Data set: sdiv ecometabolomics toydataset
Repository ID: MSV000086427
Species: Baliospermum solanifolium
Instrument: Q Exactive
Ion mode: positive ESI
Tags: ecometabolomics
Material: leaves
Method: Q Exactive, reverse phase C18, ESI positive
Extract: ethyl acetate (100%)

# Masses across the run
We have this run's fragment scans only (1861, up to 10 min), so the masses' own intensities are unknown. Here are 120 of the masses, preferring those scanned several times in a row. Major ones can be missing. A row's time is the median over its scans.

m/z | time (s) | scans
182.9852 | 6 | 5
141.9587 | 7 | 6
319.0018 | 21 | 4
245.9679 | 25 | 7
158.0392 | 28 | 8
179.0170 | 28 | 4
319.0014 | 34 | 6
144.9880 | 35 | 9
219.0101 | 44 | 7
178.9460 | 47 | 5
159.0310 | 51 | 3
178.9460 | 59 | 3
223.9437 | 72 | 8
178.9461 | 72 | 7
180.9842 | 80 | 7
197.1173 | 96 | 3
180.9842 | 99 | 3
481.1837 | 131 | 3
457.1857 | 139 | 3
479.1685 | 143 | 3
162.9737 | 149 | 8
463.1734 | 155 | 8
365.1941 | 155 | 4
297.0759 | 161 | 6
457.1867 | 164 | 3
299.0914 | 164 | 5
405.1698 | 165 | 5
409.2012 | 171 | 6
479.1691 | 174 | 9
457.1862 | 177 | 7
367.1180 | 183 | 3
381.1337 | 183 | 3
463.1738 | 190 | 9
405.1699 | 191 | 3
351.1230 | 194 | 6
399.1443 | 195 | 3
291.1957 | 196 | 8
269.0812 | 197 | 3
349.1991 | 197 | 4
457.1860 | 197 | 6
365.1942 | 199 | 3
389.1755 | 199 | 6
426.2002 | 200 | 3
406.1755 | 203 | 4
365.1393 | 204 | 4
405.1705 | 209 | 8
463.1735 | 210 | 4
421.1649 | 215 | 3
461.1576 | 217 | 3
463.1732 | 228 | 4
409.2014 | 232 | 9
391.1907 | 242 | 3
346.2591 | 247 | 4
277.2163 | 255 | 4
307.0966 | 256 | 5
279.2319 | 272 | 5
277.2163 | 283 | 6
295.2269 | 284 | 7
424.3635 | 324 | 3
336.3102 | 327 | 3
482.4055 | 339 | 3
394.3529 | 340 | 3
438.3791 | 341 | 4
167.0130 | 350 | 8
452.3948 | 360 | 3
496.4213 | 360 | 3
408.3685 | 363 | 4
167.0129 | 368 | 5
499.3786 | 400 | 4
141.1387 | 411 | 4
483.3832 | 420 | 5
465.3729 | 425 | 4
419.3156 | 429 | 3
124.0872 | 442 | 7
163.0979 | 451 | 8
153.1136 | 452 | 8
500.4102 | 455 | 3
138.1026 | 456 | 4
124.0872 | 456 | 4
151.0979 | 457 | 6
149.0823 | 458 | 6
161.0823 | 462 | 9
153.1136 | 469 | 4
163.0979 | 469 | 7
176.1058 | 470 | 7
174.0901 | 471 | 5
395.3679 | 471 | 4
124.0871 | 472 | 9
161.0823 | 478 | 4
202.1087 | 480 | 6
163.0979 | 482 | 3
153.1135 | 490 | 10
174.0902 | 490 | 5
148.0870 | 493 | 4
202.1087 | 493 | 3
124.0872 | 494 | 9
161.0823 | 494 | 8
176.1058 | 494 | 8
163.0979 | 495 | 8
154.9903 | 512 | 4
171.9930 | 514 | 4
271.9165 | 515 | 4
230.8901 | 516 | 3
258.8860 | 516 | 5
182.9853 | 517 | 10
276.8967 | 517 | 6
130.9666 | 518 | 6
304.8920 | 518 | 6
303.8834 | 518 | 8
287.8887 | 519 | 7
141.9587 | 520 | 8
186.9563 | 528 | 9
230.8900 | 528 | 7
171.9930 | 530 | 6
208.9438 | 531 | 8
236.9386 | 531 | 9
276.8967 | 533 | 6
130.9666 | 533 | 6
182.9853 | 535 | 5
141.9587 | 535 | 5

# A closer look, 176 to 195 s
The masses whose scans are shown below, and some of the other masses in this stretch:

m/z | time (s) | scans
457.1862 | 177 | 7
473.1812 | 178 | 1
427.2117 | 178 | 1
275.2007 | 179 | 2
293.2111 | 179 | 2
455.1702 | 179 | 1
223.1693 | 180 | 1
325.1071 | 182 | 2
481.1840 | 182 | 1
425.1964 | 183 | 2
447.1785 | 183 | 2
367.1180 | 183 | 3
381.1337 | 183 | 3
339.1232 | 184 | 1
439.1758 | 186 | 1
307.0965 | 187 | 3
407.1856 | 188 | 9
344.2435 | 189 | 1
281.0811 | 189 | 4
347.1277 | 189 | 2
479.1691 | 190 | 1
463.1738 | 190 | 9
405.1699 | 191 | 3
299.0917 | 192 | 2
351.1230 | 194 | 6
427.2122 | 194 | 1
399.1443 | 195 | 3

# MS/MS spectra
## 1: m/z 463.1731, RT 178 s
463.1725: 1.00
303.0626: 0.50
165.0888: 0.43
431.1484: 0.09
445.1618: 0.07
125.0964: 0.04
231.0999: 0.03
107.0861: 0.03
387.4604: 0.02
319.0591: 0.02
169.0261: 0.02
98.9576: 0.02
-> Ion C25H28NaO7+, likely [M+Na]+ of C25H28O7; structure open.

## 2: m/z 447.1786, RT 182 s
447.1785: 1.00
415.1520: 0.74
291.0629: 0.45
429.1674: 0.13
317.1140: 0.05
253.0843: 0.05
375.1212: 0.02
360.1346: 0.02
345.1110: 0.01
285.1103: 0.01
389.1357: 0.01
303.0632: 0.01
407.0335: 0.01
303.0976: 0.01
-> Ion C25H28NaO6+, likely [M+Na]+ of C25H28O6; structure open. This ion alone may not settle the call.
Assigned peaks: 253.0843: C14H14NaO3+ loss of C11H14O3; 291.0629: C16H12NaO4+ loss of C9H16O2; 415.1520: C24H24NaO5+ loss of CH4O; 429.1674: C25H26NaO5+ loss of H2O; 447.1785: precursor

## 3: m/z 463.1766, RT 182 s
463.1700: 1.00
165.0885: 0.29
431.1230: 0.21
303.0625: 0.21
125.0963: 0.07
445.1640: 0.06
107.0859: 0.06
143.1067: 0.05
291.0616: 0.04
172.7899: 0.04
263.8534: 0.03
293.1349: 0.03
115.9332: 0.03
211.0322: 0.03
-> Small ions: 125.0963 C8H13O+, 107.0859 C8H11+. Formula: undetermined. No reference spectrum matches.

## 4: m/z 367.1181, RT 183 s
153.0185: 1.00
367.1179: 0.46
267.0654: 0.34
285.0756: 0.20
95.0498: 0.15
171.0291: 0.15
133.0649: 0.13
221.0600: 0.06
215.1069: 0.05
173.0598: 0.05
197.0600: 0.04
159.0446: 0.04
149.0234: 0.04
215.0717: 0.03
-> Composition C21H19O6+; not identified further.
Assigned peaks: 95.0498: C6H7O+; 133.0649: C9H9O+; 149.0234: C8H5O3+; 153.0185: C7H5O4+; 159.0446: C10H7O2+; 171.0291: C7H7O5+ loss of C14H12O; 173.0598: C11H9O2+ loss of C10H10O4; 197.0600: C13H9O2+ loss of C8H10O4; 215.1069: C14H15O2+ loss of C7H4O4; 221.0600: C15H9O2+ loss of C6H10O4; 267.0654: C16H11O4+ loss of C5H8O2; 285.0756: C16H13O5+ loss of C5H6O; 367.1179: precursor

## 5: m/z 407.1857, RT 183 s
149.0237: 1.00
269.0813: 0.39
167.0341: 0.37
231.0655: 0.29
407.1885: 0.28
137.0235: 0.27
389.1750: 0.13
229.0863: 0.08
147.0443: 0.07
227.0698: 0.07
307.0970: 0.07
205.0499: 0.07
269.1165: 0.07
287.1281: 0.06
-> Composition C25H27O5+; not identified further.
Assigned peaks: 137.0235: C7H5O3+; 147.0443: C9H7O2+; 149.0237: C8H5O3+; 167.0341: C8H7O4+; 205.0499: C11H9O4+; 229.0863: C14H13O3+ loss of C11H14O2; 231.0655: C13H11O4+ loss of C12H16O; 269.0813: C16H13O4+ loss of C9H14O; 287.1281: C17H19O4+ loss of C8H8O; 307.0970: C19H15O4+ loss of C6H12O; 389.1750: C25H25O4+ loss of H2O; 407.1885: precursor

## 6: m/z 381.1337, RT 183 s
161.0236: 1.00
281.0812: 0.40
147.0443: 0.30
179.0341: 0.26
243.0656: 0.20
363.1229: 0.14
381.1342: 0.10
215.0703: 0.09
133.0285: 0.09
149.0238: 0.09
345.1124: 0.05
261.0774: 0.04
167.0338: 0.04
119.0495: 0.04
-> Composition C22H21O6+; not identified further.
Assigned peaks: 133.0285: C8H5O2+; 147.0443: C9H7O2+; 149.0238: C8H5O3+; 161.0236: C9H5O3+; 179.0341: C9H7O4+; 215.0703: C13H11O3+ loss of C9H10O3; 243.0656: C14H11O4+ loss of C8H10O2; 261.0774: C14H13O5+ loss of C8H8O; 281.0812: C17H13O4+ loss of C5H8O2; 345.1124: C22H17O4+ loss of 2 H2O; 363.1229: C22H19O5+ loss of H2O; 381.1342: precursor

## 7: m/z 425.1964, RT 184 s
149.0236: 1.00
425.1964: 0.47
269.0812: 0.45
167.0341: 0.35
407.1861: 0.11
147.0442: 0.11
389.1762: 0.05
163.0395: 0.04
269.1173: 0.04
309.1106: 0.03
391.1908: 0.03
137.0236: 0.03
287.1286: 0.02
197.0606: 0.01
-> Composition C25H29O6+; not identified further.
Assigned peaks: 147.0442: C9H7O2+; 149.0236: C8H5O3+; 163.0395: C9H7O3+; 167.0341: C8H7O4+; 269.0812: C16H13O4+ loss of C9H16O2; 389.1762: C25H25O4+ loss of 2 H2O; 407.1861: C25H27O5+ loss of H2O; 425.1964: precursor

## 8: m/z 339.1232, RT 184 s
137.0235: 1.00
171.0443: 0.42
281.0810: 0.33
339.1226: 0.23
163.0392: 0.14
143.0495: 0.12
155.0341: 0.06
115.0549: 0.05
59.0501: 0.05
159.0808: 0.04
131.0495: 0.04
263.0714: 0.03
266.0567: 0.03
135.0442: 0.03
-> Composition C20H19O5+; not identified further.
Assigned peaks: 59.0501: C3H7O+; 115.0549: C9H7+; 137.0235: C7H5O3+; 143.0495: C10H7O+ loss of C10H12O4; 155.0341: C7H7O4+ loss of C13H12O; 159.0808: C11H11O+ loss of C9H8O4; 163.0392: C9H7O3+ loss of C11H12O2; 171.0443: C11H7O2+ loss of C9H12O3; 281.0810: C17H13O4+ loss of C3H6O; 339.1226: precursor

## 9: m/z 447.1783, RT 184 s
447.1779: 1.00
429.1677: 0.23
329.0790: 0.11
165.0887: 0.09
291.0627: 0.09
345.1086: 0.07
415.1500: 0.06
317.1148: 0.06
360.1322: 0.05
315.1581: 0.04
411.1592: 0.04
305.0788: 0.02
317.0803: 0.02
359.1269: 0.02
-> Tentative composition C25H28NaO6+.
Assigned peaks: 165.0887: C8H14NaO2+; 291.0627: C16H12NaO4+ loss of C9H16O2; 305.0788: C17H14NaO4+ loss of C8H14O2; 315.1581: C17H24NaO4+ loss of C8H4O2; 317.0803: C18H14NaO4+ loss of C7H14O2; 317.1148: C19H18NaO3+ loss of C6H10O3; 329.0790: C19H14NaO4+ loss of C6H14O2; 359.1269: C21H20NaO4+ loss of C4H8O2; 429.1677: C25H26NaO5+ loss of H2O; 447.1779: precursor

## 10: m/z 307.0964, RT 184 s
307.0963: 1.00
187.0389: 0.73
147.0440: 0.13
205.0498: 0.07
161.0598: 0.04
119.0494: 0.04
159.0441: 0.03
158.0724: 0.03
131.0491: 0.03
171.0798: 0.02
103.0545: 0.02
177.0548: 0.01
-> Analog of Isobavachromene (CC1(C)C=Cc2c(ccc(C(=O)C=Cc3ccc(O)cc3)c2O)O1); mass difference -16.0313, -CH4. That gives C19H14O4 ([M+H]+). Treat the relationship as a lead only.
Assigned peaks: 103.0545: C8H7+; 119.0494: C8H7O+ loss of C11H8O3; 131.0491: C9H7O+ loss of C10H8O3; 147.0440: C9H7O2+ loss of C10H8O2; 159.0441: C10H7O2+ loss of C9H8O2; 161.0598: C10H9O2+ loss of C9H6O2; 187.0389: C11H7O3+ loss of C8H8O; 307.0963: precursor

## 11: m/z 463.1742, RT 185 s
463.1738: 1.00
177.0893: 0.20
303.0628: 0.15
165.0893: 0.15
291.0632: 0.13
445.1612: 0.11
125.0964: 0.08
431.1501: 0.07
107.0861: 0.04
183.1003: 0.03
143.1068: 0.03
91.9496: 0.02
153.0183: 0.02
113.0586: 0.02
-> Ion C25H28NaO7+, likely [M+Na]+ of C25H28O7; structure open.
Assigned peaks: 107.0861: C8H11+; 113.0586: C4H10NaO2+; 125.0964: C8H13O+; 143.1068: C8H15O2+; 153.0183: C7H5O4+; 165.0893: C8H14NaO2+; 177.0893: C9H14NaO2+; 183.1003: C8H16NaO3+; 291.0632: C16H12NaO4+ loss of C9H16O3; 303.0628: C17H12NaO4+ loss of C8H16O3; 463.1738: precursor

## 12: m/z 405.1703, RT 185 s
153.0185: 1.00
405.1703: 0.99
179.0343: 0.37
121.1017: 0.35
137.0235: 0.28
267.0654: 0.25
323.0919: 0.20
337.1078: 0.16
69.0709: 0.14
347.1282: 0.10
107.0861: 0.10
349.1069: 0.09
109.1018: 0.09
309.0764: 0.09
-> Composition C25H25O5+; not identified further.
Assigned peaks: 69.0709: C5H9+; 107.0861: C8H11+; 109.1018: C8H13+; 121.1017: C9H13+; 137.0235: C7H5O3+; 153.0185: C7H5O4+; 179.0343: C9H7O4+; 267.0654: C16H11O4+ loss of C9H14O; 309.0764: C18H13O5+ loss of C7H12; 323.0919: C19H15O5+ loss of C6H10; 337.1078: C20H17O5+ loss of C5H8; 347.1282: C22H19O4+ loss of C3H6O; 405.1703: precursor

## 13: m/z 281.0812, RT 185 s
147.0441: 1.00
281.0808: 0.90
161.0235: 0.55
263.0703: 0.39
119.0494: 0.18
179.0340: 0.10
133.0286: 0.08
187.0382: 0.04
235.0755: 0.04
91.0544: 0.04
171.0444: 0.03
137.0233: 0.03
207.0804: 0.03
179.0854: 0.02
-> Composition C17H13O4+; not identified further.
Assigned peaks: 119.0494: C8H7O+ loss of C9H6O3; 133.0286: C8H5O2+ loss of C9H8O2; 147.0441: C9H7O2+ loss of C8H6O2; 161.0235: C9H5O3+ loss of C8H8O; 179.0340: C9H7O4+ loss of C8H6; 263.0703: C17H11O3+ loss of H2O; 281.0808: precursor

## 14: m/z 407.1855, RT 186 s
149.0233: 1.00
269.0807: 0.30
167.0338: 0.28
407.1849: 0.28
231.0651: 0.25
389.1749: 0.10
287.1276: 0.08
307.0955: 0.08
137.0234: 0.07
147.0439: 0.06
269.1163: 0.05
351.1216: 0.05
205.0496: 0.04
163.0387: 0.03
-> Composition C25H27O5+; not identified further.
Assigned peaks: 137.0234: C7H5O3+; 147.0439: C9H7O2+; 149.0233: C8H5O3+; 167.0338: C8H7O4+; 231.0651: C13H11O4+ loss of C12H16O; 269.0807: C16H13O4+ loss of C9H14O; 389.1749: C25H25O4+ loss of H2O; 407.1849: precursor

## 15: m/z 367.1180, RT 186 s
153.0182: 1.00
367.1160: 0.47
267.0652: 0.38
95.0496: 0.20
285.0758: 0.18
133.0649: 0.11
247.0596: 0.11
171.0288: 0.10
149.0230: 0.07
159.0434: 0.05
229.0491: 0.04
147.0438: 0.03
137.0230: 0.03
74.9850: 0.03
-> Composition C21H19O6+; not identified further.
Assigned peaks: 95.0496: C6H7O+; 133.0649: C9H9O+; 149.0230: C8H5O3+; 153.0182: C7H5O4+; 171.0288: C7H7O5+ loss of C14H12O; 267.0652: C16H11O4+ loss of C5H8O2; 285.0758: C16H13O5+ loss of C5H6O; 367.1160: precursor

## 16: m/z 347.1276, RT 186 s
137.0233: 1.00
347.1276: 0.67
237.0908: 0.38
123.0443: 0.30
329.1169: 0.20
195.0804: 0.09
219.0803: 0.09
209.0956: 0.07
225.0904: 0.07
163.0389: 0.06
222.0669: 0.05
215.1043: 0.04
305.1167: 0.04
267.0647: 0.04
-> Composition C22H19O4+; not identified further. May be an in-source fragment.
Assigned peaks: 123.0443: C7H7O2+; 137.0233: C7H5O3+; 163.0389: C9H7O3+ loss of C13H12O; 195.0804: C14H11O+ loss of C8H8O3; 219.0803: C16H11O+ loss of C6H8O3; 347.1276: precursor

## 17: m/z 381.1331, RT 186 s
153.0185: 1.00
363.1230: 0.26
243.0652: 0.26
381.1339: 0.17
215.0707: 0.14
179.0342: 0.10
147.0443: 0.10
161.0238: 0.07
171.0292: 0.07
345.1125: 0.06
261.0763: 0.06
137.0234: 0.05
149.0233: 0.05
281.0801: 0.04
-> Composition C22H21O6+; not identified further.
Assigned peaks: 137.0234: C7H5O3+; 147.0443: C9H7O2+; 149.0233: C8H5O3+; 153.0185: C7H5O4+; 161.0238: C9H5O3+; 171.0292: C7H7O5+; 179.0342: C9H7O4+; 215.0707: C13H11O3+ loss of C9H10O3; 243.0652: C14H11O4+ loss of C8H10O2; 261.0763: C14H13O5+ loss of C8H8O; 345.1125: C22H17O4+ loss of 2 H2O; 363.1230: C22H19O5+ loss of H2O; 381.1339: precursor

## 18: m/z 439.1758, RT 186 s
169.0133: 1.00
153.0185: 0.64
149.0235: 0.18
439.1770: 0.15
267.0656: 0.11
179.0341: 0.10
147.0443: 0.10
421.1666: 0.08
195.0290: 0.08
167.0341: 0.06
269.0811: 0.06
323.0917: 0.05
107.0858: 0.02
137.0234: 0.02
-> Ion C25H27O7+, likely [M+H]+ of C25H26O7; structure open.
Assigned peaks: 147.0443: C9H7O2+; 149.0235: C8H5O3+; 153.0185: C7H5O4+; 167.0341: C8H7O4+; 169.0133: C7H5O5+; 179.0341: C9H7O4+; 195.0290: C9H7O5+; 267.0656: C16H11O4+ loss of C9H16O3; 269.0811: C16H13O4+ loss of C9H14O3; 323.0917: C19H15O5+ loss of C6H12O2; 421.1666: C25H25O6+ loss of H2O; 439.1770: precursor

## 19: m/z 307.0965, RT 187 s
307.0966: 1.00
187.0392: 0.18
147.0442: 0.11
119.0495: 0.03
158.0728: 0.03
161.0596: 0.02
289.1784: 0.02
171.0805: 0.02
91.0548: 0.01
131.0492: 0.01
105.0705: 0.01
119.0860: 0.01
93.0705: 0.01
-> Composition C19H15O4+; not identified further.
Assigned peaks: 91.0548: C7H7+; 119.0495: C8H7O+ loss of C11H8O3; 131.0492: C9H7O+ loss of C10H8O3; 147.0442: C9H7O2+ loss of C10H8O2; 158.0728: C11H10O+•; 161.0596: C10H9O2+ loss of C9H6O2; 171.0805: C12H11O+ loss of C7H4O3; 187.0392: C11H7O3+ loss of C8H8O; 307.0966: precursor

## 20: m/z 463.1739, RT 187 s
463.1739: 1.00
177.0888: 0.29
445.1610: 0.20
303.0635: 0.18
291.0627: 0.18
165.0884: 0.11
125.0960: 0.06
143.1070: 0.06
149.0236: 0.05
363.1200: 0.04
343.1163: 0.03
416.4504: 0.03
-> Ion C25H28NaO7+, likely [M+Na]+ of C25H28O7; structure open.
Assigned peaks: 125.0960: C8H13O+; 143.1070: C8H15O2+; 149.0236: C8H5O3+; 165.0884: C8H14NaO2+; 177.0888: C9H14NaO2+; 291.0627: C16H12NaO4+ loss of C9H16O3; 303.0635: C17H12NaO4+ loss of C8H16O3; 343.1163: C17H20NaO6+ loss of C8H8O; 463.1739: precursor

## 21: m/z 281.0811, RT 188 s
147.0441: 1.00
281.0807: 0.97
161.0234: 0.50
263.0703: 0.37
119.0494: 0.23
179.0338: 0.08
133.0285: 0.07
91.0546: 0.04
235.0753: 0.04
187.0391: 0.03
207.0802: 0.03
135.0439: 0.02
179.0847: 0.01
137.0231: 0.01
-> Composition C17H13O4+; not identified further.
Assigned peaks: 91.0546: C7H7+ loss of C10H6O4; 119.0494: C8H7O+ loss of C9H6O3; 133.0285: C8H5O2+ loss of C9H8O2; 147.0441: C9H7O2+ loss of C8H6O2; 161.0234: C9H5O3+ loss of C8H8O; 179.0338: C9H7O4+ loss of C8H6; 263.0703: C17H11O3+ loss of H2O; 281.0807: precursor

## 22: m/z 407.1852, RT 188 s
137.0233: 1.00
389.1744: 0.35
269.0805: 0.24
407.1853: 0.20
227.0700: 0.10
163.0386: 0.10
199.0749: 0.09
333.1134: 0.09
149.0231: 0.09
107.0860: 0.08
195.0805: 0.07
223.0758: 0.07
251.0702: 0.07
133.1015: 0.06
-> Composition C25H27O5+; not identified further.
Assigned peaks: 107.0860: C8H11+; 133.1015: C10H13+; 137.0233: C7H5O3+; 149.0231: C8H5O3+; 163.0386: C9H7O3+; 195.0805: C14H11O+; 223.0758: C15H11O2+ loss of C10H16O3; 251.0702: C16H11O3+ loss of C9H16O2; 333.1134: C21H17O4+ loss of C4H10O; 407.1853: precursor

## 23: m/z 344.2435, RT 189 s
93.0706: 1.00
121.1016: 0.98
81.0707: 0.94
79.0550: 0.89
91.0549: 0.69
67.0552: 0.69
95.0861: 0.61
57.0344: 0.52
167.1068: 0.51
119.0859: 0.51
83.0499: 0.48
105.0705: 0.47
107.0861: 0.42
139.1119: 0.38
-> Ion C18H34NO5+, likely [M+NH4]+ of C18H30O5; structure open.
Assigned peaks: 57.0344: C3H5O+; 67.0552: C5H7+; 79.0550: C6H7+; 81.0707: C6H9+; 83.0499: C5H7O+; 91.0549: C7H7+; 93.0706: C7H9+; 95.0861: C7H11+; 105.0705: C8H9+; 107.0861: C8H11+; 119.0859: C9H11+; 121.1016: C9H13+; 139.1119: C9H15O+; 167.1068: C10H15O2+ loss of C8H19NO3

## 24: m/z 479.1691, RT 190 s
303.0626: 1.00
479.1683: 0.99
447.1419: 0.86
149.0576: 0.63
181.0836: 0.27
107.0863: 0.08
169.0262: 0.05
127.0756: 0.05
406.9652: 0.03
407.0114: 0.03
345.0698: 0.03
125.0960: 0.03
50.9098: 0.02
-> Ion C25H28NaO8+, likely [M+Na]+ of C25H28O8; structure open. This ion alone may not settle the call.
Assigned peaks: 107.0863: C8H11+; 127.0756: C7H11O2+; 149.0576: C7H10NaO2+; 169.0262: C9H6NaO2+; 181.0836: C8H14NaO3+; 447.1419: C24H24NaO7+ loss of CH4O; 479.1683: precursor

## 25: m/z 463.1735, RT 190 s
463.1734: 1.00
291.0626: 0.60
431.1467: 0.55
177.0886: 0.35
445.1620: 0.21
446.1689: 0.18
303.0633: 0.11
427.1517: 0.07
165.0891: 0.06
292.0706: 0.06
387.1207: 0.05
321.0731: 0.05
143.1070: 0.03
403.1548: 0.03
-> Tentative composition C25H28NaO7+.
Assigned peaks: 143.1070: C8H15O2+; 165.0891: C8H14NaO2+; 177.0886: C9H14NaO2+; 292.0706: C16H13NaO4+•; 303.0633: C17H12NaO4+ loss of C8H16O3; 387.1207: C22H20NaO5+ loss of C3H8O2; 403.1548: C25H23O5+; 431.1467: C24H24NaO6+ loss of CH4O; 445.1620: C25H26NaO6+ loss of H2O; 463.1734: precursor

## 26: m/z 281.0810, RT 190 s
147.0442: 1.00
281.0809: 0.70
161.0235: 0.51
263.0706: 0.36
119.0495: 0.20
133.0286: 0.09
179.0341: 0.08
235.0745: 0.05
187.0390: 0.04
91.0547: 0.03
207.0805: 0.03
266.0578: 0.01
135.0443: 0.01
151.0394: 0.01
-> Composition C17H13O4+; not identified further. Class: Linear 1,3-diarylpropanoids.
Assigned peaks: 119.0495: C8H7O+ loss of C9H6O3; 133.0286: C8H5O2+ loss of C9H8O2; 147.0442: C9H7O2+ loss of C8H6O2; 161.0235: C9H5O3+ loss of C8H8O; 179.0341: C9H7O4+ loss of C8H6; 263.0706: C17H11O3+ loss of H2O; 281.0809: precursor

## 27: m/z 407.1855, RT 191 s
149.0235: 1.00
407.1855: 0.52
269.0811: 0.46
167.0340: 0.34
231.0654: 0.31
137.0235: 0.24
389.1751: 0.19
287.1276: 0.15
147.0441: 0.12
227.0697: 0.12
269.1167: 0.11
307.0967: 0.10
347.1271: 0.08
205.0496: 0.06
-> Composition C25H27O5+; not identified further.
Assigned peaks: 137.0235: C7H5O3+; 147.0441: C9H7O2+; 149.0235: C8H5O3+; 167.0340: C8H7O4+; 205.0496: C11H9O4+; 231.0654: C13H11O4+ loss of C12H16O; 269.0811: C16H13O4+ loss of C9H14O; 307.0967: C19H15O4+ loss of C6H12O; 389.1751: C25H25O4+ loss of H2O; 407.1855: precursor

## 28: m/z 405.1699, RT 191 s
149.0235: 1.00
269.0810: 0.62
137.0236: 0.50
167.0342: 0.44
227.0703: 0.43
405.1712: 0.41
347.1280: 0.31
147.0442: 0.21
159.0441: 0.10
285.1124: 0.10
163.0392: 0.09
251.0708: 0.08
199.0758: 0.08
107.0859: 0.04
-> Composition C25H25O5+; not identified further.
Assigned peaks: 107.0859: C8H11+; 137.0236: C7H5O3+; 147.0442: C9H7O2+; 149.0235: C8H5O3+; 159.0441: C10H7O2+; 163.0392: C9H7O3+; 167.0342: C8H7O4+; 199.0758: C13H11O2+; 227.0703: C14H11O3+ loss of C11H14O2; 251.0708: C16H11O3+ loss of C9H14O2; 269.0810: C16H13O4+ loss of C9H12O; 285.1124: C17H17O4+ loss of C8H8O; 347.1280: C22H19O4+ loss of C3H6O; 405.1712: precursor

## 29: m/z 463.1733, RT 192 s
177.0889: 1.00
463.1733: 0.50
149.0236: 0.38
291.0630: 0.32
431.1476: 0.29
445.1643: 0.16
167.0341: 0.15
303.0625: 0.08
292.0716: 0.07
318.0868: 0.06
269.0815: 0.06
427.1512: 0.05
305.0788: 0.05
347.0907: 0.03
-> Ion C25H28NaO7+, likely [M+Na]+ of C25H28O7; structure open.
Assigned peaks: 149.0236: C8H5O3+; 167.0341: C8H7O4+; 177.0889: C9H14NaO2+; 269.0815: C16H13O4+ loss of C9H15NaO3; 291.0630: C16H12NaO4+ loss of C9H16O3; 305.0788: C17H14NaO4+ loss of C8H14O3; 431.1476: C24H24NaO6+ loss of CH4O; 445.1643: C25H26NaO6+ loss of H2O; 463.1733: precursor

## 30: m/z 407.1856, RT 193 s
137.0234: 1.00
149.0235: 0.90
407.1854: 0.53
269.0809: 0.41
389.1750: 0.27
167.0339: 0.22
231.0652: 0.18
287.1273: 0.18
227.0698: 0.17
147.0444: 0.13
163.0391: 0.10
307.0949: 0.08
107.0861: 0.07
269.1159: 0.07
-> Composition C25H27O5+; not identified further. May be an in-source fragment.
Assigned peaks: 107.0861: C8H11+; 137.0234: C7H5O3+; 147.0444: C9H7O2+; 149.0235: C8H5O3+; 163.0391: C9H7O3+; 167.0339: C8H7O4+; 231.0652: C13H11O4+ loss of C12H16O; 269.0809: C16H13O4+ loss of C9H14O; 389.1750: C25H25O4+ loss of H2O; 407.1854: precursor

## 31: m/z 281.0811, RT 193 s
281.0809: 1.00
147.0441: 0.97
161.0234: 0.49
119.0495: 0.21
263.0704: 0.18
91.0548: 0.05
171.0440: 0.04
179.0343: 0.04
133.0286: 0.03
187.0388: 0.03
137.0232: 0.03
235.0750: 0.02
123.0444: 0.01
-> Composition C17H13O4+; not identified further. Class: Linear 1,3-diarylpropanoids.
Assigned peaks: 91.0548: C7H7+ loss of C10H6O4; 119.0495: C8H7O+ loss of C9H6O3; 147.0441: C9H7O2+ loss of C8H6O2; 161.0234: C9H5O3+ loss of C8H8O; 263.0704: C17H11O3+ loss of H2O; 281.0809: precursor

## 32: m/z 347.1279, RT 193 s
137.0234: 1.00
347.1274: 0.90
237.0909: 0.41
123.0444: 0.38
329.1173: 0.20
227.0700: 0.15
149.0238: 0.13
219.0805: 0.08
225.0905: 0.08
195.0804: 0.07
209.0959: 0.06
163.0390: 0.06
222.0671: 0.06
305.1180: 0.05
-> Ion C22H19O4+, likely [M+H]+ of C22H18O4; structure open.
Assigned peaks: 123.0444: C7H7O2+; 137.0234: C7H5O3+; 149.0238: C8H5O3+ loss of C14H14O; 163.0390: C9H7O3+ loss of C13H12O; 195.0804: C14H11O+ loss of C8H8O3; 209.0959: C15H13O+ loss of C7H6O3; 219.0805: C16H11O+ loss of C6H8O3; 237.0909: C16H13O2+ loss of C6H6O2; 305.1180: C20H17O3+ loss of C2H2O; 329.1173: C22H17O3+ loss of H2O; 347.1274: precursor

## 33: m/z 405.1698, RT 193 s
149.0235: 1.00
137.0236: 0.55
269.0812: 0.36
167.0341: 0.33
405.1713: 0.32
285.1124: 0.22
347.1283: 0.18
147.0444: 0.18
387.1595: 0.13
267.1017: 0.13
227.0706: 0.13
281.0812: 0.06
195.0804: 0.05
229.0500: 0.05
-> Composition C25H25O5+; not identified further.
Assigned peaks: 137.0236: C7H5O3+; 147.0444: C9H7O2+; 149.0235: C8H5O3+; 167.0341: C8H7O4+; 195.0804: C14H11O+; 227.0706: C14H11O3+ loss of C11H14O2; 229.0500: C13H9O4+ loss of C12H16O; 267.1017: C17H15O3+ loss of C8H10O2; 269.0812: C16H13O4+ loss of C9H12O; 281.0812: C17H13O4+ loss of C8H12O; 285.1124: C17H17O4+ loss of C8H8O; 347.1283: C22H19O4+ loss of C3H6O; 387.1595: C25H23O4+ loss of H2O; 405.1713: precursor

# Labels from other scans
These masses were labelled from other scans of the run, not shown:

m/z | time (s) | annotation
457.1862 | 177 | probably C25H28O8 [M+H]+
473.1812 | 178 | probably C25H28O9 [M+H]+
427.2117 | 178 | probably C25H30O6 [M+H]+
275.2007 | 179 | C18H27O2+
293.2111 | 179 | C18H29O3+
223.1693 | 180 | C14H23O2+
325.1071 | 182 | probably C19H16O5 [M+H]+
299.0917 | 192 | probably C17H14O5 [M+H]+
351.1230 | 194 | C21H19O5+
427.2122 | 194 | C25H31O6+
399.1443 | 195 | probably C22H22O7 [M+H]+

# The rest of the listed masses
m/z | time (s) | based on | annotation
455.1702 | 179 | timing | probably [M+H-H2O]+ of the molecule that gives 473.1812 (C25H28O9)
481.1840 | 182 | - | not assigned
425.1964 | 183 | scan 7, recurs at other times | C25H29O6+ (perhaps background, or a peak's tail)
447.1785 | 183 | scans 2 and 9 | probably C25H28O6 [M+Na]+
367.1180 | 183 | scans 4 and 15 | C21H19O6+
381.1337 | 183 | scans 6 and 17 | C22H21O6+
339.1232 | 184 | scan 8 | C20H19O5+
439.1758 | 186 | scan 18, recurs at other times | probably C25H26O7 [M+H]+ (perhaps background, or a peak's tail)
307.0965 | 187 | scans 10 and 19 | probably C19H14O4 [M+H]+
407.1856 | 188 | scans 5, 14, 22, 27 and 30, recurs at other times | C25H27O5+ (perhaps background, or a peak's tail)
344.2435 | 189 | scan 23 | probably C18H30O5 [M+NH4]+
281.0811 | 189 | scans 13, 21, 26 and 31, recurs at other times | C17H13O4+ (perhaps background, or a peak's tail)
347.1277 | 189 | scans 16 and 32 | probably C22H18O4 [M+H]+
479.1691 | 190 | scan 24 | probably C25H28O8 [M+Na]+
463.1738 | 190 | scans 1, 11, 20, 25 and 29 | probably C25H28O7 [M+Na]+
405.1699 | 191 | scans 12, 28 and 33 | C25H25O5+

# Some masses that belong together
- At 178 s, 2 masses probably come from one molecule, C25H28O9: 473.1812 [M+H]+ and 455.1702 [M+H-H2O]+.